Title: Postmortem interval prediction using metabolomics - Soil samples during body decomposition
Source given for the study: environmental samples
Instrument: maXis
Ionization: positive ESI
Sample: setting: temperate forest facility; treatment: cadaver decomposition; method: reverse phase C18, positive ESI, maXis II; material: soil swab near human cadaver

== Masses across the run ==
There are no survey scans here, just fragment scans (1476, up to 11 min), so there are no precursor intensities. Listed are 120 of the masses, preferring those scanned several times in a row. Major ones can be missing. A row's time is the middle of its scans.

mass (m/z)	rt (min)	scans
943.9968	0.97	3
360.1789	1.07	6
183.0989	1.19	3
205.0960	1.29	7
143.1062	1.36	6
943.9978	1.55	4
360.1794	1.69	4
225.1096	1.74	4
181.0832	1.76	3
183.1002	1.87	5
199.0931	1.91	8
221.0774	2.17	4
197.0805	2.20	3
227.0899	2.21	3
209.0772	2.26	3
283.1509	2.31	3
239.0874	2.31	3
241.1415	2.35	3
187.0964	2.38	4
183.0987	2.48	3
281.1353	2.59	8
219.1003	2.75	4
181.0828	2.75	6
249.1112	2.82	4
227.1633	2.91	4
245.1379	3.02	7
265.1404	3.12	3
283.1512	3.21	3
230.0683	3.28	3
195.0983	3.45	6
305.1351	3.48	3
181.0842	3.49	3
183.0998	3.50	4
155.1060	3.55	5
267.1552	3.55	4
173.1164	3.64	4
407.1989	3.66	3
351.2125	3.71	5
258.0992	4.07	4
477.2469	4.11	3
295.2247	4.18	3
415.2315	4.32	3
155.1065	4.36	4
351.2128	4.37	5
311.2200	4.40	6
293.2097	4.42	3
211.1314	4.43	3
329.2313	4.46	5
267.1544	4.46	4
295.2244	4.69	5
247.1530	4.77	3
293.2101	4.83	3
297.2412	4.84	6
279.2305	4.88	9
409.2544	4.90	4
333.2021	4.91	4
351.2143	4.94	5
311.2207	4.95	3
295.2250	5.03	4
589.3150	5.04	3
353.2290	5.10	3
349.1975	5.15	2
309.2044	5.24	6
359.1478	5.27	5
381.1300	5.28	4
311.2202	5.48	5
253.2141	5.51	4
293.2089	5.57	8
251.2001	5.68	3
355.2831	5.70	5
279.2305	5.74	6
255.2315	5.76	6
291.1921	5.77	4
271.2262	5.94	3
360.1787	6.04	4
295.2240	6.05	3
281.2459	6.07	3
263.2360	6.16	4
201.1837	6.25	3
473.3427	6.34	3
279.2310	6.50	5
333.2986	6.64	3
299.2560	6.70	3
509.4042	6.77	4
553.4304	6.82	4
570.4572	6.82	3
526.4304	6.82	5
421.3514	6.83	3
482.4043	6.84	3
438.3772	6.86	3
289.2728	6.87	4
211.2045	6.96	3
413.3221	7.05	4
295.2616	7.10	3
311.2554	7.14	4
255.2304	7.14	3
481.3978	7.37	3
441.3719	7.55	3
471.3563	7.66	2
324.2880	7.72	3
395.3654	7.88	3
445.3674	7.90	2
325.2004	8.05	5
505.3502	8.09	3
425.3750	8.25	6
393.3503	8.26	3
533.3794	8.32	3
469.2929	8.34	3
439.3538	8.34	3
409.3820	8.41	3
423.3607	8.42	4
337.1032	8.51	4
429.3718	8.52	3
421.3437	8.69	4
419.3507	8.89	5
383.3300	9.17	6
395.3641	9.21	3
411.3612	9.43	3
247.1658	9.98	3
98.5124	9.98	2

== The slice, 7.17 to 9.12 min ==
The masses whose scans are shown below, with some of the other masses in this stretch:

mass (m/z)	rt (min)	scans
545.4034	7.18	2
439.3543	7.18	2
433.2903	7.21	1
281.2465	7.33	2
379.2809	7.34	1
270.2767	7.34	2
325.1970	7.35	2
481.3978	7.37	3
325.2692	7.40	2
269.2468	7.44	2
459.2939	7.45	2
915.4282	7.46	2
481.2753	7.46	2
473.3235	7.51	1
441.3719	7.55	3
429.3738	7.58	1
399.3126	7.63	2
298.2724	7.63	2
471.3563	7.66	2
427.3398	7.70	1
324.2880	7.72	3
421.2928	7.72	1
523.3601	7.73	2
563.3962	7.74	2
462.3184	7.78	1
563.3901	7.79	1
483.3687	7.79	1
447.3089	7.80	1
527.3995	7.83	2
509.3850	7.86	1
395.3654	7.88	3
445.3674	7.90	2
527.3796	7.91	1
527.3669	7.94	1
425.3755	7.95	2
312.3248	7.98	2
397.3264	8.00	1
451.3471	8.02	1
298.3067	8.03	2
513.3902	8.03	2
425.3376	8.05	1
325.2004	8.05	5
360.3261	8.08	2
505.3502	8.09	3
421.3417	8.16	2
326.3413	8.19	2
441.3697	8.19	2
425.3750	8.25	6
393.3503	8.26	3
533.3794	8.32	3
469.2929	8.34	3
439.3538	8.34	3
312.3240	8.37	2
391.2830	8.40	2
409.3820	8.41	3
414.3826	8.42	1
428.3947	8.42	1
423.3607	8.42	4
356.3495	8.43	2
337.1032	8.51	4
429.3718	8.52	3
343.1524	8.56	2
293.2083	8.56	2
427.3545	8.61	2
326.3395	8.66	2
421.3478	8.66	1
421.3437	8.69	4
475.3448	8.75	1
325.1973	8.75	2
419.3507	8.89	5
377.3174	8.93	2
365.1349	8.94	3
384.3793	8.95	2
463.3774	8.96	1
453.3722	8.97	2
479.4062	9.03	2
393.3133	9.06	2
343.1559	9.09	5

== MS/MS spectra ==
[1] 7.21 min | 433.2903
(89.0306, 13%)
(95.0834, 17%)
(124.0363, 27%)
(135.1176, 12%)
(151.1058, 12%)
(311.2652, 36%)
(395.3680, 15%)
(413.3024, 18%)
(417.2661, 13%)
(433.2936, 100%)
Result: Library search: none. No formula scored well. Small ions: 151.1058 C5H15N2O3+, 135.1176 C10H15+.

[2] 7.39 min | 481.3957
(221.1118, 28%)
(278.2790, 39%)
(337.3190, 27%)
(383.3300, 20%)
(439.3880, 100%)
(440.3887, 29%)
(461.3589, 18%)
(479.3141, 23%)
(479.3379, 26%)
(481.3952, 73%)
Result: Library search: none. No formula scored well. Neutral losses: C2H2O to 439.3880.

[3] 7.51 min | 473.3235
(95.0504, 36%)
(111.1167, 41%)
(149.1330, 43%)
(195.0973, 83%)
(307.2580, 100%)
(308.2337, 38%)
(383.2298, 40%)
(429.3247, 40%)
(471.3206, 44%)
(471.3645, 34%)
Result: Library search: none. No formula scored well. Small ions: 149.1330 C11H17+, 111.1167 C8H15+.

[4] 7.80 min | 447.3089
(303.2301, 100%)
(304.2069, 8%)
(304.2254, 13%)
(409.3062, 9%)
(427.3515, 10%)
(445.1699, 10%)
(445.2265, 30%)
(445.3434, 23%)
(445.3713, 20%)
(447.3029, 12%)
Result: Tentative composition C27H43O5+.

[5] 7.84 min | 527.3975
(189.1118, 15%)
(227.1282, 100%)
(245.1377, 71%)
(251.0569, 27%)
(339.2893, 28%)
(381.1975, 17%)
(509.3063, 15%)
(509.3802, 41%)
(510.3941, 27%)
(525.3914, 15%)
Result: Tentative composition C30H55O7+.

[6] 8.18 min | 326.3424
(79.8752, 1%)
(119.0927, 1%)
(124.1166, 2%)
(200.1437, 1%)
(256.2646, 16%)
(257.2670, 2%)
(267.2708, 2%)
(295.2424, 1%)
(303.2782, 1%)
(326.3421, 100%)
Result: [M+H]+ of C21H43NO; a weak lead is amylamine-C16:0, CCCCCCCCCCCCCCCC(=O)NCCCCC or something close to it.
Candidates for C21H43NO [M+H]+, with the chance of each:
  0.17 amylamine-C16:0, CCCCCCCCCCCCCCCC(=O)NCCCCC
  0.83 not listed

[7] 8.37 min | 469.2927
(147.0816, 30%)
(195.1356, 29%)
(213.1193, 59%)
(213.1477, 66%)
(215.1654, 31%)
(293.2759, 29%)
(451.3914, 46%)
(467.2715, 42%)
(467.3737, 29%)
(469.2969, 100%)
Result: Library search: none. No formula scored well.

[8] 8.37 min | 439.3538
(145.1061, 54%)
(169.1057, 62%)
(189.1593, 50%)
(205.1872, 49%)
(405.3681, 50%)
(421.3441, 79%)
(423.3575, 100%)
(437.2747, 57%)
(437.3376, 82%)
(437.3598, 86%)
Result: Tentative composition C30H47O2+. Much of the strong signal is not assigned to this ion.

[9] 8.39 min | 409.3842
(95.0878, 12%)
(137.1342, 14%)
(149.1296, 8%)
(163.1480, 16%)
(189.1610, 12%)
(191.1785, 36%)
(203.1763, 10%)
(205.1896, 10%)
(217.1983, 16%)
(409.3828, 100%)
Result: Tentative composition C30H49+. This scan alone may not settle the call.

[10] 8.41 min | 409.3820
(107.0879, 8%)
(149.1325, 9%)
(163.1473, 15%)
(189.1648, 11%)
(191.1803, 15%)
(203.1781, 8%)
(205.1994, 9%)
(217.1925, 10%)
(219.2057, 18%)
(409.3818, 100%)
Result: Tentative composition C30H49+.

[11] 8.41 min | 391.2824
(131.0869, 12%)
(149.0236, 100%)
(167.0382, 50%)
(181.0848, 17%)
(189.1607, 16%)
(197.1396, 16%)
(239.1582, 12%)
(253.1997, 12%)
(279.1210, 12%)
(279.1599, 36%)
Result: C24H39O4+; most likely C24H38O4 as [M+H]+. No structure assigned. Likely class: Benzene and substituted derivatives.

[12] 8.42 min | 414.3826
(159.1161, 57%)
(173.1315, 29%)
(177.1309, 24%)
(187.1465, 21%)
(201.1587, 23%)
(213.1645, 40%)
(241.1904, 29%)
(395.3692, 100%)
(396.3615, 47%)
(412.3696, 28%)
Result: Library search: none. No formula scored well.

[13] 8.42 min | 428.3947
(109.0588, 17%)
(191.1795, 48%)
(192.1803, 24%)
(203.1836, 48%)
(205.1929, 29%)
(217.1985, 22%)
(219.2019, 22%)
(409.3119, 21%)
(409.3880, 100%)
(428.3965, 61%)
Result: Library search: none. No formula scored well.

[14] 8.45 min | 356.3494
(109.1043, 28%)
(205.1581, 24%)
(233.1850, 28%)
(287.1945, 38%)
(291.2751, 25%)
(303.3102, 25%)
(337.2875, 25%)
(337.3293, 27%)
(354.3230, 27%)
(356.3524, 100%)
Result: Tentative composition C22H46NO2+. This scan alone may not settle the call.

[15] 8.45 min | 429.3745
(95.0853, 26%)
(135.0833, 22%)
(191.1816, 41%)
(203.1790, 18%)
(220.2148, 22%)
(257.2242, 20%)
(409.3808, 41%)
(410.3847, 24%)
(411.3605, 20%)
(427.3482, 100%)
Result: Tentative composition C29H49O2+. This scan alone may not settle the call. Much of the strong signal is not assigned to this ion.

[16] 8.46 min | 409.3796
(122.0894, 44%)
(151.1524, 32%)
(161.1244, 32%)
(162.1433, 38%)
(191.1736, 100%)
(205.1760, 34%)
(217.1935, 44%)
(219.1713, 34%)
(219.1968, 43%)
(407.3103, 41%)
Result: Tentative composition C30H49+. This scan alone may not settle the call. Much of the strong signal is not assigned to this ion.

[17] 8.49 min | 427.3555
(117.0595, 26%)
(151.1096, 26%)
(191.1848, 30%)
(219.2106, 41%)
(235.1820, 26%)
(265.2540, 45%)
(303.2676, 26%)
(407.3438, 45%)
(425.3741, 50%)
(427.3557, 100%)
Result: Tentative composition C29H47O2+. This scan alone may not settle the call. Much of the strong signal is not assigned to this ion.

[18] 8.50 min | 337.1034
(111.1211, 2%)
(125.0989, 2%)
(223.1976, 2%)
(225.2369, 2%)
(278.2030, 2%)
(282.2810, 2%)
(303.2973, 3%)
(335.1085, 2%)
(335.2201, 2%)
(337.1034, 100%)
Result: Tentative composition C18H18NaO5+. This ion alone may not settle the call.

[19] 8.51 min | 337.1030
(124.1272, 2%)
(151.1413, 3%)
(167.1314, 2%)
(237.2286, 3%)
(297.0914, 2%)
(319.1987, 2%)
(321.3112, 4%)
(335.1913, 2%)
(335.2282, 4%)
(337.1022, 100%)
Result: Tentative composition C18H18NaO5+. This ion alone may not settle the call.

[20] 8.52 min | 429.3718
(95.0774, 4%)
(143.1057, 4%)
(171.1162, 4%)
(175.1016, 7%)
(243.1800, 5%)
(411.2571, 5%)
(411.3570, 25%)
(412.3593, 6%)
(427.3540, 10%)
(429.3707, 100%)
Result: Tentative composition C29H49O2+.

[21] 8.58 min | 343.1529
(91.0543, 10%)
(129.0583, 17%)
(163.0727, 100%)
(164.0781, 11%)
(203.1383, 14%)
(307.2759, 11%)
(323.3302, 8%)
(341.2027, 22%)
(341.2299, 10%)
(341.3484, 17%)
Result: Tentative composition C20H23O5+. This scan alone may not settle the call. Much of the strong signal is not assigned to this ion.

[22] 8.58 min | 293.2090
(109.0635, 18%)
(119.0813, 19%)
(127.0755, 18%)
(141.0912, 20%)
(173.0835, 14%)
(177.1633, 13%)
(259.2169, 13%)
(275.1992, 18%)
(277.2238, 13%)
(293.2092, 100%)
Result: Tentative composition C18H29O3+. This scan alone may not settle the call.

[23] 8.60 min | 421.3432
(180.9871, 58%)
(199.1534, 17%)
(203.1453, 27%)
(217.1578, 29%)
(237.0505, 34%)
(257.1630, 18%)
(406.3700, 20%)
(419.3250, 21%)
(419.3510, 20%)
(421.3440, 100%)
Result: Tentative composition C30H45O+. This scan alone may not settle the call. Much of the strong signal is not assigned to this ion.

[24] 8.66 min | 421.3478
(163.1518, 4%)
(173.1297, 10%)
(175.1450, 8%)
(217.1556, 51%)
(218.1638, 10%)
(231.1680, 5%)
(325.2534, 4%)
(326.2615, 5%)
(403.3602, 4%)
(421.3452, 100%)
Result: Tentative composition C30H45O+. This scan alone may not settle the call.

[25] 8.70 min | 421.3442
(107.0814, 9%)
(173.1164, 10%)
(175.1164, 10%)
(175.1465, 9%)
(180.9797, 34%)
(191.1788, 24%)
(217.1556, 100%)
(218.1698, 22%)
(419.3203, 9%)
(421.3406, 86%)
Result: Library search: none. No formula scored well.

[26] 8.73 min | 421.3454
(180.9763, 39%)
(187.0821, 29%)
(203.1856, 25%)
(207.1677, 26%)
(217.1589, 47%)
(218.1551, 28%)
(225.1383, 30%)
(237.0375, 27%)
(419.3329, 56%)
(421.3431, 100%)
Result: Tentative composition C30H45O+. This scan alone may not settle the call. Much of the strong signal is not assigned to this ion.

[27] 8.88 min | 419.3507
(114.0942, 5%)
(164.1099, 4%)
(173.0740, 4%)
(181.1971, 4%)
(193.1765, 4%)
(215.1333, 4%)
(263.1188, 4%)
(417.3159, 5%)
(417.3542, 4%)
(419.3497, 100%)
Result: Tentative composition C27H47O3+. This scan alone may not settle the call.

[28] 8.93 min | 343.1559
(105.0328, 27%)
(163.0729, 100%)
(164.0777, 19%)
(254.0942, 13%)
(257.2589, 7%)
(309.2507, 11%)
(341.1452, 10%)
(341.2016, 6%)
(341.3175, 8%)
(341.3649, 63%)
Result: [M+H]+ of C20H22O5, probably Di(propylene glycol) dibenzoate, CC(COCC(C)OC(=O)c1ccccc1)OC(=O)c1ccccc1. Much of the strong signal is not assigned to this ion.

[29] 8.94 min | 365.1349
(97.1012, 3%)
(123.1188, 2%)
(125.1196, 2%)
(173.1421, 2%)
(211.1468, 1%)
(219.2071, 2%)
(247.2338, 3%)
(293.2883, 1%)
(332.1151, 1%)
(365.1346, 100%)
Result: Tentative composition C20H22NaO5+.

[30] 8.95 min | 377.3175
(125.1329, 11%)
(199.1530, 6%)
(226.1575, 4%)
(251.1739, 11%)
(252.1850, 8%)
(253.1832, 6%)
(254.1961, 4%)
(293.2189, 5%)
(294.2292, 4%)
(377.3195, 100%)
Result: Tentative composition C28H41+. This scan alone may not settle the call.

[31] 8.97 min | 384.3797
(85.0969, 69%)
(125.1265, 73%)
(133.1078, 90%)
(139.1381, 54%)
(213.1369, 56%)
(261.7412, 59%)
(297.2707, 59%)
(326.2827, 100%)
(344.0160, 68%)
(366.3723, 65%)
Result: Tentative composition C24H50NO2+. This scan alone may not settle the call.

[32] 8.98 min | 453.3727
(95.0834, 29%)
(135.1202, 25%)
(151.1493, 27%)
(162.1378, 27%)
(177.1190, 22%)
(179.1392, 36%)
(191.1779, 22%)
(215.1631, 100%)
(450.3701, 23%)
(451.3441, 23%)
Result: Tentative composition C31H49O2+. This scan alone may not settle the call. Much of the strong signal is not assigned to this ion.

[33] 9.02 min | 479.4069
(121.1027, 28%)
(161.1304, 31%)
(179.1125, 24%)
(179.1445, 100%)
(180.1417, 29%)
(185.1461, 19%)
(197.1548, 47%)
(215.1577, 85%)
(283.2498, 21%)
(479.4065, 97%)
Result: Tentative composition C30H55O4+. Much of the strong signal is not assigned to this ion.

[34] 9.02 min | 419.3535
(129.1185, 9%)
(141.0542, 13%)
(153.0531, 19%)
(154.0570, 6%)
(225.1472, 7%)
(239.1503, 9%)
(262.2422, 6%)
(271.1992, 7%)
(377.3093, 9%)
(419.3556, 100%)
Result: Tentative composition C27H47O3+. This scan alone may not settle the call.

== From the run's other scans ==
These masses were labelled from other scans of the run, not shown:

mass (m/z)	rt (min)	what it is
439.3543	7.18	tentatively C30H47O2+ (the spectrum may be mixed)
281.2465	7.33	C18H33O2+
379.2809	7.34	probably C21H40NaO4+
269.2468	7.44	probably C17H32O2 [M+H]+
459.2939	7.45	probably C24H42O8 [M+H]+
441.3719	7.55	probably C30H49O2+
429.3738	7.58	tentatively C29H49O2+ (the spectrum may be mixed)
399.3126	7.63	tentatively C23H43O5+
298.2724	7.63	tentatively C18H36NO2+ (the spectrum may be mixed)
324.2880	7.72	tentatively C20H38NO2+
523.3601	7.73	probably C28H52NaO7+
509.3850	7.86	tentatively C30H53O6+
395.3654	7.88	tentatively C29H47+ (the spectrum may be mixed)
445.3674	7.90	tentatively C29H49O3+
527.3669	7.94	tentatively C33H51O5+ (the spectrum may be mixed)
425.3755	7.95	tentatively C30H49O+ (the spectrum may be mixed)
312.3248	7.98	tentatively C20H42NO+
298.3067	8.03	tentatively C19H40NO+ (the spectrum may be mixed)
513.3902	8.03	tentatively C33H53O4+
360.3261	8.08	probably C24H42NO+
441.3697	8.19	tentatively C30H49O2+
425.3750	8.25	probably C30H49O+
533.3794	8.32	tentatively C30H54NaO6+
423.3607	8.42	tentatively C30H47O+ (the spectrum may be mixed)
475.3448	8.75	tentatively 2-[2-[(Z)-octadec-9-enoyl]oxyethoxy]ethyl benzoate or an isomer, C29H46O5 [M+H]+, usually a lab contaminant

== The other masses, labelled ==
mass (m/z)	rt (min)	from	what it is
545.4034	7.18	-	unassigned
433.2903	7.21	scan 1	unassigned
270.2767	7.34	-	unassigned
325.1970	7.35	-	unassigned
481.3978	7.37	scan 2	unassigned
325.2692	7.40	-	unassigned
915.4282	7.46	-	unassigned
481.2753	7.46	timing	probably [M+Na]+ of the molecule that gives 459.2939 (C24H42O8)
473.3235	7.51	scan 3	unassigned
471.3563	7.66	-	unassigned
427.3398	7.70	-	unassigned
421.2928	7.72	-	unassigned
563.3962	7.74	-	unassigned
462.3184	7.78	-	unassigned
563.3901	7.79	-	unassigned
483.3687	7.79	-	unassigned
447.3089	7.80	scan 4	tentatively C27H43O5+
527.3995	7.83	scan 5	tentatively C30H55O7+
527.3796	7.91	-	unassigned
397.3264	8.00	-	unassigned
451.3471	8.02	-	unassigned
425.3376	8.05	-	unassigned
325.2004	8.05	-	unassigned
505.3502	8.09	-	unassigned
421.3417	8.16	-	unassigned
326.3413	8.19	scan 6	tentatively amylamine-C16:0 or an isomer, C21H43NO [M+H]+, usually a lab contaminant
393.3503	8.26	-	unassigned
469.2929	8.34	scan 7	unassigned
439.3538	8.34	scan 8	tentatively C30H47O2+ (the spectrum may be mixed)
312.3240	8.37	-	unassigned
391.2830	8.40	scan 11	probably C24H38O4 [M+H]+
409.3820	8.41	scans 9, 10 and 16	tentatively C30H49+
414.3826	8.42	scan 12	unassigned
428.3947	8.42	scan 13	unassigned
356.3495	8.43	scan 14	tentatively C22H46NO2+
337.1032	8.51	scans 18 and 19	tentatively C18H18NaO5+
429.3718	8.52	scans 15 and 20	tentatively C29H49O2+ (the spectrum may be mixed)
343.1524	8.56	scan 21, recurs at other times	tentatively C20H23O5+ (the spectrum may be mixed) (perhaps background, or a peak's tail)
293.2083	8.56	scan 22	tentatively C18H29O3+
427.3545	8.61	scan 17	tentatively C29H47O2+ (the spectrum may be mixed)
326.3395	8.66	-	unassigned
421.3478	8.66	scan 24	tentatively C30H45O+
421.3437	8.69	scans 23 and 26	tentatively C30H45O+ (the spectrum may be mixed)
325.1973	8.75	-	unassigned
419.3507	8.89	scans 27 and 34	tentatively C27H47O3+
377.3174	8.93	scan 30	tentatively C28H41+
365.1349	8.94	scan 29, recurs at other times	tentatively C20H22NaO5+ (perhaps background, or a peak's tail)
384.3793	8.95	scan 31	tentatively C24H50NO2+
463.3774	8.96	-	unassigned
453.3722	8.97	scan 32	tentatively C31H49O2+ (the spectrum may be mixed)
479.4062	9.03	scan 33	tentatively C30H55O4+ (the spectrum may be mixed)
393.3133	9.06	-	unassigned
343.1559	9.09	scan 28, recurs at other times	likely Di(propylene glycol) dibenzoate, C20H22O5 [M+H]+ (the spectrum may be mixed), usually a lab contaminant (perhaps background, or a peak's tail)

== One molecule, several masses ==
- At 7.45 min, 2 masses probably come from one molecule, C24H42O8: 459.2939 [M+H]+ and 481.2753 [M+Na]+.